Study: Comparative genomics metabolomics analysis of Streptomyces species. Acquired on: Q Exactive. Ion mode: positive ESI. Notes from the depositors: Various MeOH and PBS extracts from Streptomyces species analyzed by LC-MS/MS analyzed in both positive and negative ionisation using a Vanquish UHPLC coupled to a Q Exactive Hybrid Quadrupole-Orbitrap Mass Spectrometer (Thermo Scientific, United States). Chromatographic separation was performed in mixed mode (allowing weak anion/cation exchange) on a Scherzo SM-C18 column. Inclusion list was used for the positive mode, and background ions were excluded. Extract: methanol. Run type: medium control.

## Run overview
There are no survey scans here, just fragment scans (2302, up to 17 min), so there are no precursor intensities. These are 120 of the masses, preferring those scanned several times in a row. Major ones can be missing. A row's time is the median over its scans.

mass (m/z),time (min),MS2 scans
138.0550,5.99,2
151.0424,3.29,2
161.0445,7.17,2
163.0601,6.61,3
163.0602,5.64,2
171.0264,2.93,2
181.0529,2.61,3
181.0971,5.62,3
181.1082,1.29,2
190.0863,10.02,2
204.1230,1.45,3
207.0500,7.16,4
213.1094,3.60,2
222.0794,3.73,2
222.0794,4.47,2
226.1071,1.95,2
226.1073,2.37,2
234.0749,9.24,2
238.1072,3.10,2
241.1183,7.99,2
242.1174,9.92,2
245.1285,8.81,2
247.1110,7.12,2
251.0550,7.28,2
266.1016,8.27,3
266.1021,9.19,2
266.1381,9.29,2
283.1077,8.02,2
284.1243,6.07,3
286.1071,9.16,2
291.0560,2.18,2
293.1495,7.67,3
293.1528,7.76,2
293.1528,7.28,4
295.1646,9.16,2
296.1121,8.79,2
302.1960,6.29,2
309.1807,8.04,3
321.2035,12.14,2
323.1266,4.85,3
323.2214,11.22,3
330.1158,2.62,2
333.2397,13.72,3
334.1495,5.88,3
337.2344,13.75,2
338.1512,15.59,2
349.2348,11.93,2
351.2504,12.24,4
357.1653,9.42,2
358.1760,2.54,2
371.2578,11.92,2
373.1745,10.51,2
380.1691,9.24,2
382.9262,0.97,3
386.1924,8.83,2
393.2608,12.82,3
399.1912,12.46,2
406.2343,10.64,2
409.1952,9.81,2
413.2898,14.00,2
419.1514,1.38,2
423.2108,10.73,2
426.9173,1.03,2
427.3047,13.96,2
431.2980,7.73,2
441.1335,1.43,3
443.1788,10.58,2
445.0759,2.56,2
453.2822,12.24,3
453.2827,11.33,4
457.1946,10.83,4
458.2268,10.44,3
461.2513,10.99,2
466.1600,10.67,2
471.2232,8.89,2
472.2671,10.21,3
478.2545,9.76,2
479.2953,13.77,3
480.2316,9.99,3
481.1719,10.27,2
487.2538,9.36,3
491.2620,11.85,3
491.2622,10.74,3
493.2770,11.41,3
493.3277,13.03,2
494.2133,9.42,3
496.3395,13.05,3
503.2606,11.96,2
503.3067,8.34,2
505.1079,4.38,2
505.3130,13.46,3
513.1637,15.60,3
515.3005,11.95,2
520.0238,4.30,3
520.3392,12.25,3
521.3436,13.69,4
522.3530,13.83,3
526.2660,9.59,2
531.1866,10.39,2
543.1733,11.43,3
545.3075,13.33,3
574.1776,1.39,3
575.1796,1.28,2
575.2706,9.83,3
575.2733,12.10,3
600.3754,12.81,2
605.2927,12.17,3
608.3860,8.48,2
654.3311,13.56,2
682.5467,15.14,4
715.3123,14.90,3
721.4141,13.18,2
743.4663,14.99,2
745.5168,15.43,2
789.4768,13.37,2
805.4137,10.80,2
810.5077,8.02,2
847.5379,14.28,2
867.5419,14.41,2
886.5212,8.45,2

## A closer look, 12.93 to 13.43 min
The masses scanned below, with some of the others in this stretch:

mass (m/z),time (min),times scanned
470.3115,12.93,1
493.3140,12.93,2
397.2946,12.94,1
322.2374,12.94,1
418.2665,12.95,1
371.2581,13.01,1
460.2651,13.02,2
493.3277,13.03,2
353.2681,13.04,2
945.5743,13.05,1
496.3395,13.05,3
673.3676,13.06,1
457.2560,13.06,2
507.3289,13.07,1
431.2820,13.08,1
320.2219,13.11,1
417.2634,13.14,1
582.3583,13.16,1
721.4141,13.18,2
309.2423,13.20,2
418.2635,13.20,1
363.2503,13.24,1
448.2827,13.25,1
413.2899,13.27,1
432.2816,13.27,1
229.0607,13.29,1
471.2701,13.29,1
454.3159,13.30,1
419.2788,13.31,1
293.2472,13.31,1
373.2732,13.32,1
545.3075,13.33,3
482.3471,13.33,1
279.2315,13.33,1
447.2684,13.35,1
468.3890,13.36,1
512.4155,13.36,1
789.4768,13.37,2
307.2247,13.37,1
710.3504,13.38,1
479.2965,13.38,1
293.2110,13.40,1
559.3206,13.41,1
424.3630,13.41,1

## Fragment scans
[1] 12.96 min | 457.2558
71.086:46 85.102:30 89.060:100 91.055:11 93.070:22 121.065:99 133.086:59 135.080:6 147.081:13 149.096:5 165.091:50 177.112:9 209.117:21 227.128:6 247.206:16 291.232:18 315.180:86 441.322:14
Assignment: By mass alone: 149.096 C10H13O+, 135.080 C9H11O+, 133.086 C6H13O3+, 121.065 C8H9O+, 93.070 C7H9+, 91.055 C7H7+, 89.060 C4H9O2+, 85.102 C6H13+. Tentative formulas, best first: C25H38NaO6+, score 0.21.

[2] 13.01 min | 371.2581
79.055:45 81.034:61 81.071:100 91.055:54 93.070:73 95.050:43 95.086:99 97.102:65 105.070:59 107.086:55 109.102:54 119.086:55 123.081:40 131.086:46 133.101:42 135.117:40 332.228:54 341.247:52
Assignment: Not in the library, but it fragments like FA 18:3;O offset by +76.0313 = +C6H4. 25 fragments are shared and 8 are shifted. Ion C24H35O3+, neutral C24H34O3. The formula is firmer than the structure.
Peak formulas, by exact mass: 79.055 C6H7+ | 81.034 C5H5O+ | 81.071 C6H9+ | 91.055 C7H7+ | 93.070 C7H9+ | 95.050 C6H7O+ | 95.086 C7H11+ | 97.102 C7H13+ | 105.070 C8H9+ | 107.086 C8H11+ | 109.102 C8H13+ | 119.086 C9H11+ | 123.081 C8H11O+ | 131.086 C10H11+ | 133.101 C10H13+ | 135.117 C10H15+

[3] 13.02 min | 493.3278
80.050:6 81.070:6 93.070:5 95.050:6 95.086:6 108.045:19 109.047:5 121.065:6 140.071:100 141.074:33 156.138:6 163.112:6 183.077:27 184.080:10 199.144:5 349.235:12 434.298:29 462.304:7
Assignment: By mass alone: 163.112 C11H15O+, 156.138 C9H18NO+, 140.071 C7H10NO2+, 121.065 C8H9O+, 108.045 C6H6NO+, 95.086 C7H11+, 95.050 C6H7O+, 93.070 C7H9+, 81.070 C6H9+.

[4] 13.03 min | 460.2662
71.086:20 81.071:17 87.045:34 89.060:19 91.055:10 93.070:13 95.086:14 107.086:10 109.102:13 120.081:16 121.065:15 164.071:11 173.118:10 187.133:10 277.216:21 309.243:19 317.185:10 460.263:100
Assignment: By mass alone: 173.118 C9H17O3+, 121.065 C8H9O+, 120.081 C8H10N+, 109.102 C8H13+, 107.086 C8H11+, 95.086 C7H11+, 93.070 C7H9+, 91.055 C7H7+, 89.060 C4H9O2+, 87.045 C4H7O2+, 81.071 C6H9+.

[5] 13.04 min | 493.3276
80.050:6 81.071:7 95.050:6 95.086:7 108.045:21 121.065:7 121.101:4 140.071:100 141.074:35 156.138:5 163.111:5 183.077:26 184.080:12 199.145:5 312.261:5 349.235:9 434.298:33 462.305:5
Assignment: By mass alone: 140.071 C7H10NO2+, 121.065 C8H9O+, 108.045 C6H6NO+, 95.086 C7H11+, 95.050 C6H7O+, 81.071 C6H9+.

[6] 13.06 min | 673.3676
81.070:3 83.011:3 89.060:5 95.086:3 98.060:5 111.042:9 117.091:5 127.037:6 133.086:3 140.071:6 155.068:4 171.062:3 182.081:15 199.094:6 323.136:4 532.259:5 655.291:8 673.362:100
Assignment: By mass alone: 140.071 C7H10NO2+, 133.086 C6H13O3+, 117.091 C6H13O2+, 98.060 C5H8NO+, 95.086 C7H11+, 89.060 C4H9O2+, 81.070 C6H9+.

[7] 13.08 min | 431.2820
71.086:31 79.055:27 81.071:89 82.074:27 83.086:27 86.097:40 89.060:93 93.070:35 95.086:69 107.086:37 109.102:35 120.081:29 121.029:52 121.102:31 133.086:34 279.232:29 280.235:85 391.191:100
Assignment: By mass alone: 133.086 C6H13O3+, 121.102 C9H13+, 120.081 C8H10N+, 109.102 C8H13+, 107.086 C8H11+, 95.086 C7H11+, 93.070 C7H9+, 89.060 C4H9O2+, 83.086 C6H11+, 81.071 C6H9+, 79.055 C6H7+.

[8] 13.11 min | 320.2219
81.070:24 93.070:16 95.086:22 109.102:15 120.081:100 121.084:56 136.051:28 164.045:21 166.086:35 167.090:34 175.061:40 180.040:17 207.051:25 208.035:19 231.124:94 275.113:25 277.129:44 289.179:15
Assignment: Ion C19H30NO3+, likely [M+H]+ of C19H29NO3; structure open.

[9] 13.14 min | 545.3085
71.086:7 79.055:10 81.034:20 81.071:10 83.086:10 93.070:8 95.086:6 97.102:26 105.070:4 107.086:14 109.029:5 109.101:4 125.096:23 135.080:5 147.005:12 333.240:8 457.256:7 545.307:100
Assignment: Best ion formula, uncertain: C29H46NaO8+. (p = 0.60).
Peak formulas, by exact mass: 71.086 C5H11+ | 79.055 C6H7+ | 81.034 C5H5O+ | 81.071 C6H9+ | 83.086 C6H11+ | 93.070 C7H9+ | 95.086 C7H11+ | 97.102 C7H13+ | 105.070 C8H9+ | 107.086 C8H11+ | 109.029 C6H5O2+ | 109.101 C8H13+ | 125.096 C8H13O+ | 135.080 C9H11O+ | 147.005 C6H4NaO3+ | 333.240 C19H34NaO3+ | 457.256 C25H38NaO6+ | 545.307 C29H46NaO8+ (precursor)

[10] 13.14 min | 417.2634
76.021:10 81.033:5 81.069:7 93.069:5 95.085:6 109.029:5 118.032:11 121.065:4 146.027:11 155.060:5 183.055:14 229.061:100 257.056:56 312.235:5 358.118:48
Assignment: Ion C25H37O5+, likely [M+H]+ of C25H36O5; structure open. Much of the strong signal is not assigned to this ion.

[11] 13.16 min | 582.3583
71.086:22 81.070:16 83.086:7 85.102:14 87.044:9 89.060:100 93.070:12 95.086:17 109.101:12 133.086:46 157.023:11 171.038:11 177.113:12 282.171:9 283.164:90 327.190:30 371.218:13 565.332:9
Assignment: By mass alone: 133.086 C6H13O3+, 109.101 C8H13+, 95.086 C7H11+, 93.070 C7H9+, 89.060 C4H9O2+, 87.044 C4H7O2+, 85.102 C6H13+, 83.086 C6H11+, 81.070 C6H9+.

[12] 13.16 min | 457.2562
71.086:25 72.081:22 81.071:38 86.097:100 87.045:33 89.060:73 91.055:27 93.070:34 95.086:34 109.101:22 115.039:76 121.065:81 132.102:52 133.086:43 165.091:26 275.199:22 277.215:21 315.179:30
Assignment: By mass alone: 133.086 C6H13O3+, 132.102 C6H14NO2+, 121.065 C8H9O+, 115.039 C5H7O3+, 109.101 C8H13+, 95.086 C7H11+, 93.070 C7H9+, 91.055 C7H7+, 89.060 C4H9O2+, 87.045 C4H7O2+, 86.097 C5H12N+, 81.071 C6H9+, 72.081 C4H10N+, 71.086 C5H11+.

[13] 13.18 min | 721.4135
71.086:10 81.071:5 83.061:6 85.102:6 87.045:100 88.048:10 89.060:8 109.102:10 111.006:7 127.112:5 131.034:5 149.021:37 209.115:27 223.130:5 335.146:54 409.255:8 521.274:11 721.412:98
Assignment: By mass alone: 109.102 C8H13+, 89.060 C4H9O2+, 87.045 C4H7O2+, 85.102 C6H13+, 83.061 C4H7N2+, 81.071 C6H9+, 71.086 C5H11+. Tentative formulas, best first: C37H62NaO12+, score 0.26.

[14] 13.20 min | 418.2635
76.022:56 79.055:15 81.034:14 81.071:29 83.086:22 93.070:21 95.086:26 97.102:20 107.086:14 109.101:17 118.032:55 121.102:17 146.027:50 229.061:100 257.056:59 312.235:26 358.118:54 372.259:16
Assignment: Losses from the precursor: CH2O2 to 372.259. By mass alone: 121.102 C9H13+, 109.101 C8H13+, 107.086 C8H11+, 97.102 C7H13+, 95.086 C7H11+, 93.070 C7H9+, 83.086 C6H11+, 81.071 C6H9+, 81.034 C5H5O+, 79.055 C6H7+.

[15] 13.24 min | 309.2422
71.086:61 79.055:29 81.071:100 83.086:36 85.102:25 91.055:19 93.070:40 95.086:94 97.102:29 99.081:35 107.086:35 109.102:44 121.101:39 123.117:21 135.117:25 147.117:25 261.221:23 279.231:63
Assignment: Ion formula C19H33O3+; adduct and structure open. (p = 1.00).
Peak formulas, by exact mass: 71.086 C5H11+ | 79.055 C6H7+ | 81.071 C6H9+ | 83.086 C6H11+ | 85.102 C6H13+ | 91.055 C7H7+ | 93.070 C7H9+ | 95.086 C7H11+ | 97.102 C7H13+ | 99.081 C6H11O+ | 107.086 C8H11+ | 109.102 C8H13+ | 121.101 C9H13+ | 123.117 C9H15+ | 135.117 C10H15+ | 147.117 C11H15+ | 261.221 C18H29O+

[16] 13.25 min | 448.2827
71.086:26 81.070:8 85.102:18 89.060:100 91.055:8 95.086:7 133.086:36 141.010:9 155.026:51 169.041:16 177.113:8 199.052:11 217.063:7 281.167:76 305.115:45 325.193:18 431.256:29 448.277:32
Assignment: Ion C23H43ClNO5+, likely [M+NH4]+ of C23H39ClO5; structure open. (p = 0.72).
Peak formulas, by exact mass: 71.086 C5H11+ | 81.070 C6H9+ | 85.102 C6H13+ | 91.055 C7H7+ | 95.086 C7H11+ | 141.010 C7H6ClO+ | 155.026 C8H8ClO+ | 169.041 C9H10ClO+ | 199.052 C10H12ClO2+ | 217.063 C10H14ClO3+ | 305.115 C14H22ClO5+ | 431.256 C23H40ClO5+

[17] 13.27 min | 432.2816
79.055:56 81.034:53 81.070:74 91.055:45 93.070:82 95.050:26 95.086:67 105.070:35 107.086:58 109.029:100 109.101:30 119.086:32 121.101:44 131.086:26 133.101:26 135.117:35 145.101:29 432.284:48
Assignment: By mass alone: 145.101 C11H13+, 135.117 C10H15+, 133.101 C10H13+, 131.086 C10H11+, 121.101 C9H13+, 119.086 C9H11+, 109.101 C8H13+, 109.029 C6H5O2+, 107.086 C8H11+, 105.070 C8H9+, 95.086 C7H11+, 95.050 C6H7O+, 93.070 C7H9+, 91.055 C7H7+, 81.070 C6H9+, 81.034 C5H5O+.

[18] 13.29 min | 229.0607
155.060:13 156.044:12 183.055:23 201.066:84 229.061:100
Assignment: Ion C12H9N2O3+, likely [M+H]+ of C12H8N2O3; structure open. (p = 0.99).
Peak formulas, by exact mass: 155.060 C10H7N2+ | 156.044 C10H6NO+ | 183.055 C11H7N2O+ | 201.066 C11H9N2O2+ | 229.061 C12H9N2O3+ (precursor)
Candidates for C12H8N2O3 [M+H]+, with the chance of each: 1-hydroxy-9H-pyrido[3,4-b]indole-3-carboxylic acid, O=C(O)c1cc2c([nH]c3ccccc32)c(O)n1: 0.15 | 4-oxo-1,5-dihydropyrido[3,2-b]indole-2-carboxylic acid, O=C(O)c1cc(=O)c2[nH]c3ccccc3c2[nH]1: 0.03 | something else: 0.82

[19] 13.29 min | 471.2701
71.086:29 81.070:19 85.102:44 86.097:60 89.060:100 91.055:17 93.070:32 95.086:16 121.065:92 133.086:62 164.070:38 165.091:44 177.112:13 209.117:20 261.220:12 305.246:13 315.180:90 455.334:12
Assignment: Tentative formulas, best first: C23H39N2O8+, score 0.62. If C23H39N2O8+: peaks explained: 315.180 C16H27O6+, 209.117 C12H17O3+, 177.112 C8H17O4+, 165.091 C10H13O2+, 164.070 C9H10NO2+, 133.086 C6H13O3+, 121.065 C8H9O+, 95.086 C7H11+, 93.070 C7H9+, 91.055 C7H7+, 89.060 C4H9O2+, 86.097 C5H12N+, 85.102 C6H13+, 81.070 C6H9+, 71.086 C5H11+.

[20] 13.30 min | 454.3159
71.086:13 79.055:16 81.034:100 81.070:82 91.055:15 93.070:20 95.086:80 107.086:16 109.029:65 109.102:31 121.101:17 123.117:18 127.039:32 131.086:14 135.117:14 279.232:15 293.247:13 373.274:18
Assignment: Ion C25H44NO6+, likely [M+NH4]+ of C25H40O6; structure open. (p = 0.97).
Peak formulas, by exact mass: 71.086 C5H11+ | 79.055 C6H7+ | 81.034 C5H5O+ | 81.070 C6H9+ | 91.055 C7H7+ | 93.070 C7H9+ | 95.086 C7H11+ | 107.086 C8H11+ | 109.029 C6H5O2+ | 109.102 C8H13+ | 121.101 C9H13+ | 123.117 C9H15+ | 127.039 C6H7O3+ | 131.086 C10H11+ | 135.117 C10H15+ | 279.232 C18H31O2+ | 293.247 C19H33O2+ | 373.274 C24H37O3+

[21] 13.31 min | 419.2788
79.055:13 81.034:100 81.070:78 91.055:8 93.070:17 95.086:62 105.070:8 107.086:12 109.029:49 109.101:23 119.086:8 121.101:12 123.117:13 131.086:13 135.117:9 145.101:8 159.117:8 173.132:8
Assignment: Appears at about the same time as scan 20, and together they fit one molecule, C25H40O6, as [M+NH4]+ there and [M+H-H2O]+ here. That would make the ion C25H39O5+.
Peak formulas, by exact mass: 79.055 C6H7+ | 81.034 C5H5O+ | 81.070 C6H9+ | 91.055 C7H7+ | 93.070 C7H9+ | 95.086 C7H11+ | 105.070 C8H9+ | 107.086 C8H11+ | 109.029 C6H5O2+ | 109.101 C8H13+ | 119.086 C9H11+ | 121.101 C9H13+ | 123.117 C9H15+ | 131.086 C10H11+ | 135.117 C10H15+ | 145.101 C11H13+ | 159.117 C12H15+ | 173.132 C13H17+

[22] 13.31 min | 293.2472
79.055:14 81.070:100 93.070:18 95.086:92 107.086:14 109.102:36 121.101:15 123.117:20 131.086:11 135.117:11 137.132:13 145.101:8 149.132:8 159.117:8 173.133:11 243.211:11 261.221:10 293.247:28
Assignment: Ion formula C19H33O2+; adduct and structure open. (p = 1.00). Likely class: Fatty Acyls.
Peak formulas, by exact mass: 79.055 C6H7+ | 81.070 C6H9+ | 93.070 C7H9+ | 95.086 C7H11+ | 107.086 C8H11+ | 109.102 C8H13+ | 121.101 C9H13+ | 123.117 C9H15+ | 131.086 C10H11+ | 135.117 C10H15+ | 137.132 C10H17+ | 145.101 C11H13+ | 149.132 C11H17+ | 159.117 C12H15+ | 243.211 C18H27+ | 261.221 C18H29O+ | 293.247 C19H33O2+ (precursor)

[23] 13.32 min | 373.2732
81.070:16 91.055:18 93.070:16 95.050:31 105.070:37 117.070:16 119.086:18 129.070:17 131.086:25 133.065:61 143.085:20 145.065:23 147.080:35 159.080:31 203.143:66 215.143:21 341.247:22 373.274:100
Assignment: Best ion formula, uncertain: C24H37O3+. (p = 0.77).
Peak formulas, by exact mass: 81.070 C6H9+ | 91.055 C7H7+ | 93.070 C7H9+ | 95.050 C6H7O+ | 105.070 C8H9+ | 117.070 C9H9+ | 119.086 C9H11+ | 129.070 C10H9+ | 131.086 C10H11+ | 133.065 C9H9O+ | 143.085 C11H11+ | 145.065 C10H9O+ | 147.080 C10H11O+ | 159.080 C11H11O+ | 203.143 C14H19O+ | 215.143 C15H19O+ | 341.247 C23H33O2+ | 373.274 C24H37O3+ (precursor)

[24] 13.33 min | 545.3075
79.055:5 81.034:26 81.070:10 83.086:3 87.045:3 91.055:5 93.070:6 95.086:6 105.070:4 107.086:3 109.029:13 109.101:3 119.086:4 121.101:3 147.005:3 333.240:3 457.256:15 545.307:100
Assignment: By mass alone: 121.101 C9H13+, 119.086 C9H11+, 109.101 C8H13+, 109.029 C6H5O2+, 107.086 C8H11+, 105.070 C8H9+, 95.086 C7H11+, 93.070 C7H9+, 91.055 C7H7+, 87.045 C4H7O2+, 83.086 C6H11+, 81.070 C6H9+, 81.034 C5H5O+, 79.055 C6H7+. Tentative formulas, best first: C27H49N2O5S2+, score 0.21; C26H45N2O10+, score 0.16.

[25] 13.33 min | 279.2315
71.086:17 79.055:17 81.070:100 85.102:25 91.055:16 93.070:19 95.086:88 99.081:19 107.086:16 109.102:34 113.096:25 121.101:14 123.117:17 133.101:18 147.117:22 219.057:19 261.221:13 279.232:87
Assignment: Ion formula C18H31O2+; adduct and structure open. (p = 1.00).
Peak formulas, by exact mass: 71.086 C5H11+ | 79.055 C6H7+ | 81.070 C6H9+ | 85.102 C6H13+ | 91.055 C7H7+ | 93.070 C7H9+ | 95.086 C7H11+ | 99.081 C6H11O+ | 107.086 C8H11+ | 109.102 C8H13+ | 113.096 C7H13O+ | 121.101 C9H13+ | 123.117 C9H15+ | 133.101 C10H13+ | 147.117 C11H15+ | 261.221 C18H29O+ | 279.232 C18H31O2+ (precursor)

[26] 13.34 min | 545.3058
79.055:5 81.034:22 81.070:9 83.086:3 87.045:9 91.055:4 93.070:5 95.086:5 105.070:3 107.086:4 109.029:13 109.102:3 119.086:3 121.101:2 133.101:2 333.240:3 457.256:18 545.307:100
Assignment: By mass alone: 133.101 C10H13+, 121.101 C9H13+, 119.086 C9H11+, 109.102 C8H13+, 109.029 C6H5O2+, 107.086 C8H11+, 105.070 C8H9+, 95.086 C7H11+, 93.070 C7H9+, 91.055 C7H7+, 87.045 C4H7O2+, 83.086 C6H11+, 81.070 C6H9+, 81.034 C5H5O+, 79.055 C6H7+. Tentative formulas, best first: C26H45N2O10+, score 0.17.

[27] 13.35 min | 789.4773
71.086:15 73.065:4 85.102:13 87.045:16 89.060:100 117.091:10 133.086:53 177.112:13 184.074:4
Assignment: Best ion formula, uncertain: C42H70NaO12+. This ion alone may not settle the call. (p = 0.62).
Peak formulas, by exact mass: 71.086 C5H11+ | 73.065 C4H9O+ | 85.102 C6H13+ | 87.045 C4H7O2+ | 117.091 C6H13O2+

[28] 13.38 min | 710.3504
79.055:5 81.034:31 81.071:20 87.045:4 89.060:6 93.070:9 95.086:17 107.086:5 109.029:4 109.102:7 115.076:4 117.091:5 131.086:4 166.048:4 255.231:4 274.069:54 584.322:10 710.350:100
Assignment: By mass alone: 131.086 C10H11+, 117.091 C6H13O2+, 115.076 C6H11O2+, 109.102 C8H13+, 109.029 C6H5O2+, 107.086 C8H11+, 95.086 C7H11+, 93.070 C7H9+, 89.060 C4H9O2+, 87.045 C4H7O2+, 79.055 C6H7+.

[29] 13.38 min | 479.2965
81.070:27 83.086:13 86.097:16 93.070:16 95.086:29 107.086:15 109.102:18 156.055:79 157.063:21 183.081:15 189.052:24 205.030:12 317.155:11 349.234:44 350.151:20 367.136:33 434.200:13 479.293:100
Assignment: By mass alone: 109.102 C8H13+, 107.086 C8H11+, 95.086 C7H11+, 93.070 C7H9+, 86.097 C5H12N+, 81.070 C6H9+.

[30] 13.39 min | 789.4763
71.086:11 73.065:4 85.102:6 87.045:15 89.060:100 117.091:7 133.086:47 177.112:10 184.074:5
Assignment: Tentatively COC1CC(CC2CCC(C)C(C(C)C(=O)O)O2)OC2(OC(C)(C3CCC(C)(C4OC(C5OC(O)(COC(C)=O)C(C)CC5C)CC4C)O3)CC2C)C1C or a related isomer (C42H70O12, [M+Na]+). This ion alone may not settle the call. (p = 0.50).
Peak formulas, by exact mass: 71.086 C5H11+ | 73.065 C4H9O+ | 85.102 C6H13+ | 87.045 C4H7O2+ | 117.091 C6H13O2+

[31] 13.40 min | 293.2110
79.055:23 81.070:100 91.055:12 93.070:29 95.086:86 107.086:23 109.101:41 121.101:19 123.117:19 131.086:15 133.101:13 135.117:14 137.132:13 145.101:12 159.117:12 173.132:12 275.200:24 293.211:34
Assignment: Ion formula C18H29O3+; adduct and structure open. (p = 1.00). Likely class: Fatty Acyls.
Peak formulas, by exact mass: 79.055 C6H7+ | 81.070 C6H9+ | 91.055 C7H7+ | 93.070 C7H9+ | 95.086 C7H11+ | 107.086 C8H11+ | 109.101 C8H13+ | 121.101 C9H13+ | 123.117 C9H15+ | 131.086 C10H11+ | 133.101 C10H13+ | 135.117 C10H15+ | 137.132 C10H17+ | 145.101 C11H13+ | 159.117 C12H15+ | 173.132 C13H17+ | 275.200 C18H27O2+ | 293.211 C18H29O3+ (precursor)

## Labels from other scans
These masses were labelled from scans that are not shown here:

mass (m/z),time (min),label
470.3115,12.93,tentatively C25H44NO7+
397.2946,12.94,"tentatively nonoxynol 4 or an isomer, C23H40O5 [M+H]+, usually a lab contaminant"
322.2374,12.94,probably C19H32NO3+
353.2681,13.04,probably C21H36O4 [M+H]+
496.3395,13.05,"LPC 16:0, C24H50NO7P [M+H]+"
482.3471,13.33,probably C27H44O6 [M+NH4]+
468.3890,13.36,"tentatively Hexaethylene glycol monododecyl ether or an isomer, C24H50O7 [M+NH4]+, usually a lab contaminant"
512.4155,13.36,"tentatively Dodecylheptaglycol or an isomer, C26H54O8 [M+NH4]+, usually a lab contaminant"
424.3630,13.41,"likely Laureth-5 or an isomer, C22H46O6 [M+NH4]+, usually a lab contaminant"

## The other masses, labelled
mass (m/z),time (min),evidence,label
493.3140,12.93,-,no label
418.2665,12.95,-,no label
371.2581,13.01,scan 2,C24H35O3+
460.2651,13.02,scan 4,no label
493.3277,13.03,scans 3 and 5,no label
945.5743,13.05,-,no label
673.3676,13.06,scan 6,no label
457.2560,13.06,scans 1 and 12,no label
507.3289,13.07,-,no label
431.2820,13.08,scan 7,no label
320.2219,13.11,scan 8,probably C19H29NO3 [M+H]+
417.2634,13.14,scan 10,probably C25H36O5 [M+H]+ (the spectrum may be mixed)
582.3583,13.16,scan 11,no label
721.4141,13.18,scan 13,no label
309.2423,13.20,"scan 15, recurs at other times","C19H33O3+ (perhaps background, or a peak's tail)"
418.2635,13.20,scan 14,no label
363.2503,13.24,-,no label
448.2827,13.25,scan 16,probably C23H39ClO5 [M+NH4]+
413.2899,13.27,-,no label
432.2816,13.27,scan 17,no label
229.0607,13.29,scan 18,probably C12H8N2O3 [M+H]+
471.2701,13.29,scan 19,no label
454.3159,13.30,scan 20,probably C25H40O6 [M+NH4]+
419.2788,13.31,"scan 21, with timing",probably [M+H-H2O]+ of the molecule that gives 454.3159 (C25H40O6)
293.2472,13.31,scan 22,C19H33O2+
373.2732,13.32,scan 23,tentatively C24H37O3+
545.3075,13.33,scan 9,tentatively C29H46NaO8+
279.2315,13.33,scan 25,C18H31O2+
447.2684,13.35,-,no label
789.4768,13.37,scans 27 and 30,"tentatively COC1CC(CC2CCC(C)C(C(C)C(=O)O)O2)OC2(OC(C)(C3CCC(C)(C4OC(C5OC(O)(COC(C)=O)C(C)CC5C)CC4C)O3)CC2C)C1C or an isomer, C42H70O12 [M+Na]+"
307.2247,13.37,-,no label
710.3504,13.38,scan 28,no label
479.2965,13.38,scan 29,no label
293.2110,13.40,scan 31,C18H29O3+
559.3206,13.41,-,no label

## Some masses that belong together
- At 13.30 min, 2 masses probably come from one molecule, C25H40O6: 454.3159 [M+NH4]+ and 419.2788 [M+H-H2O]+.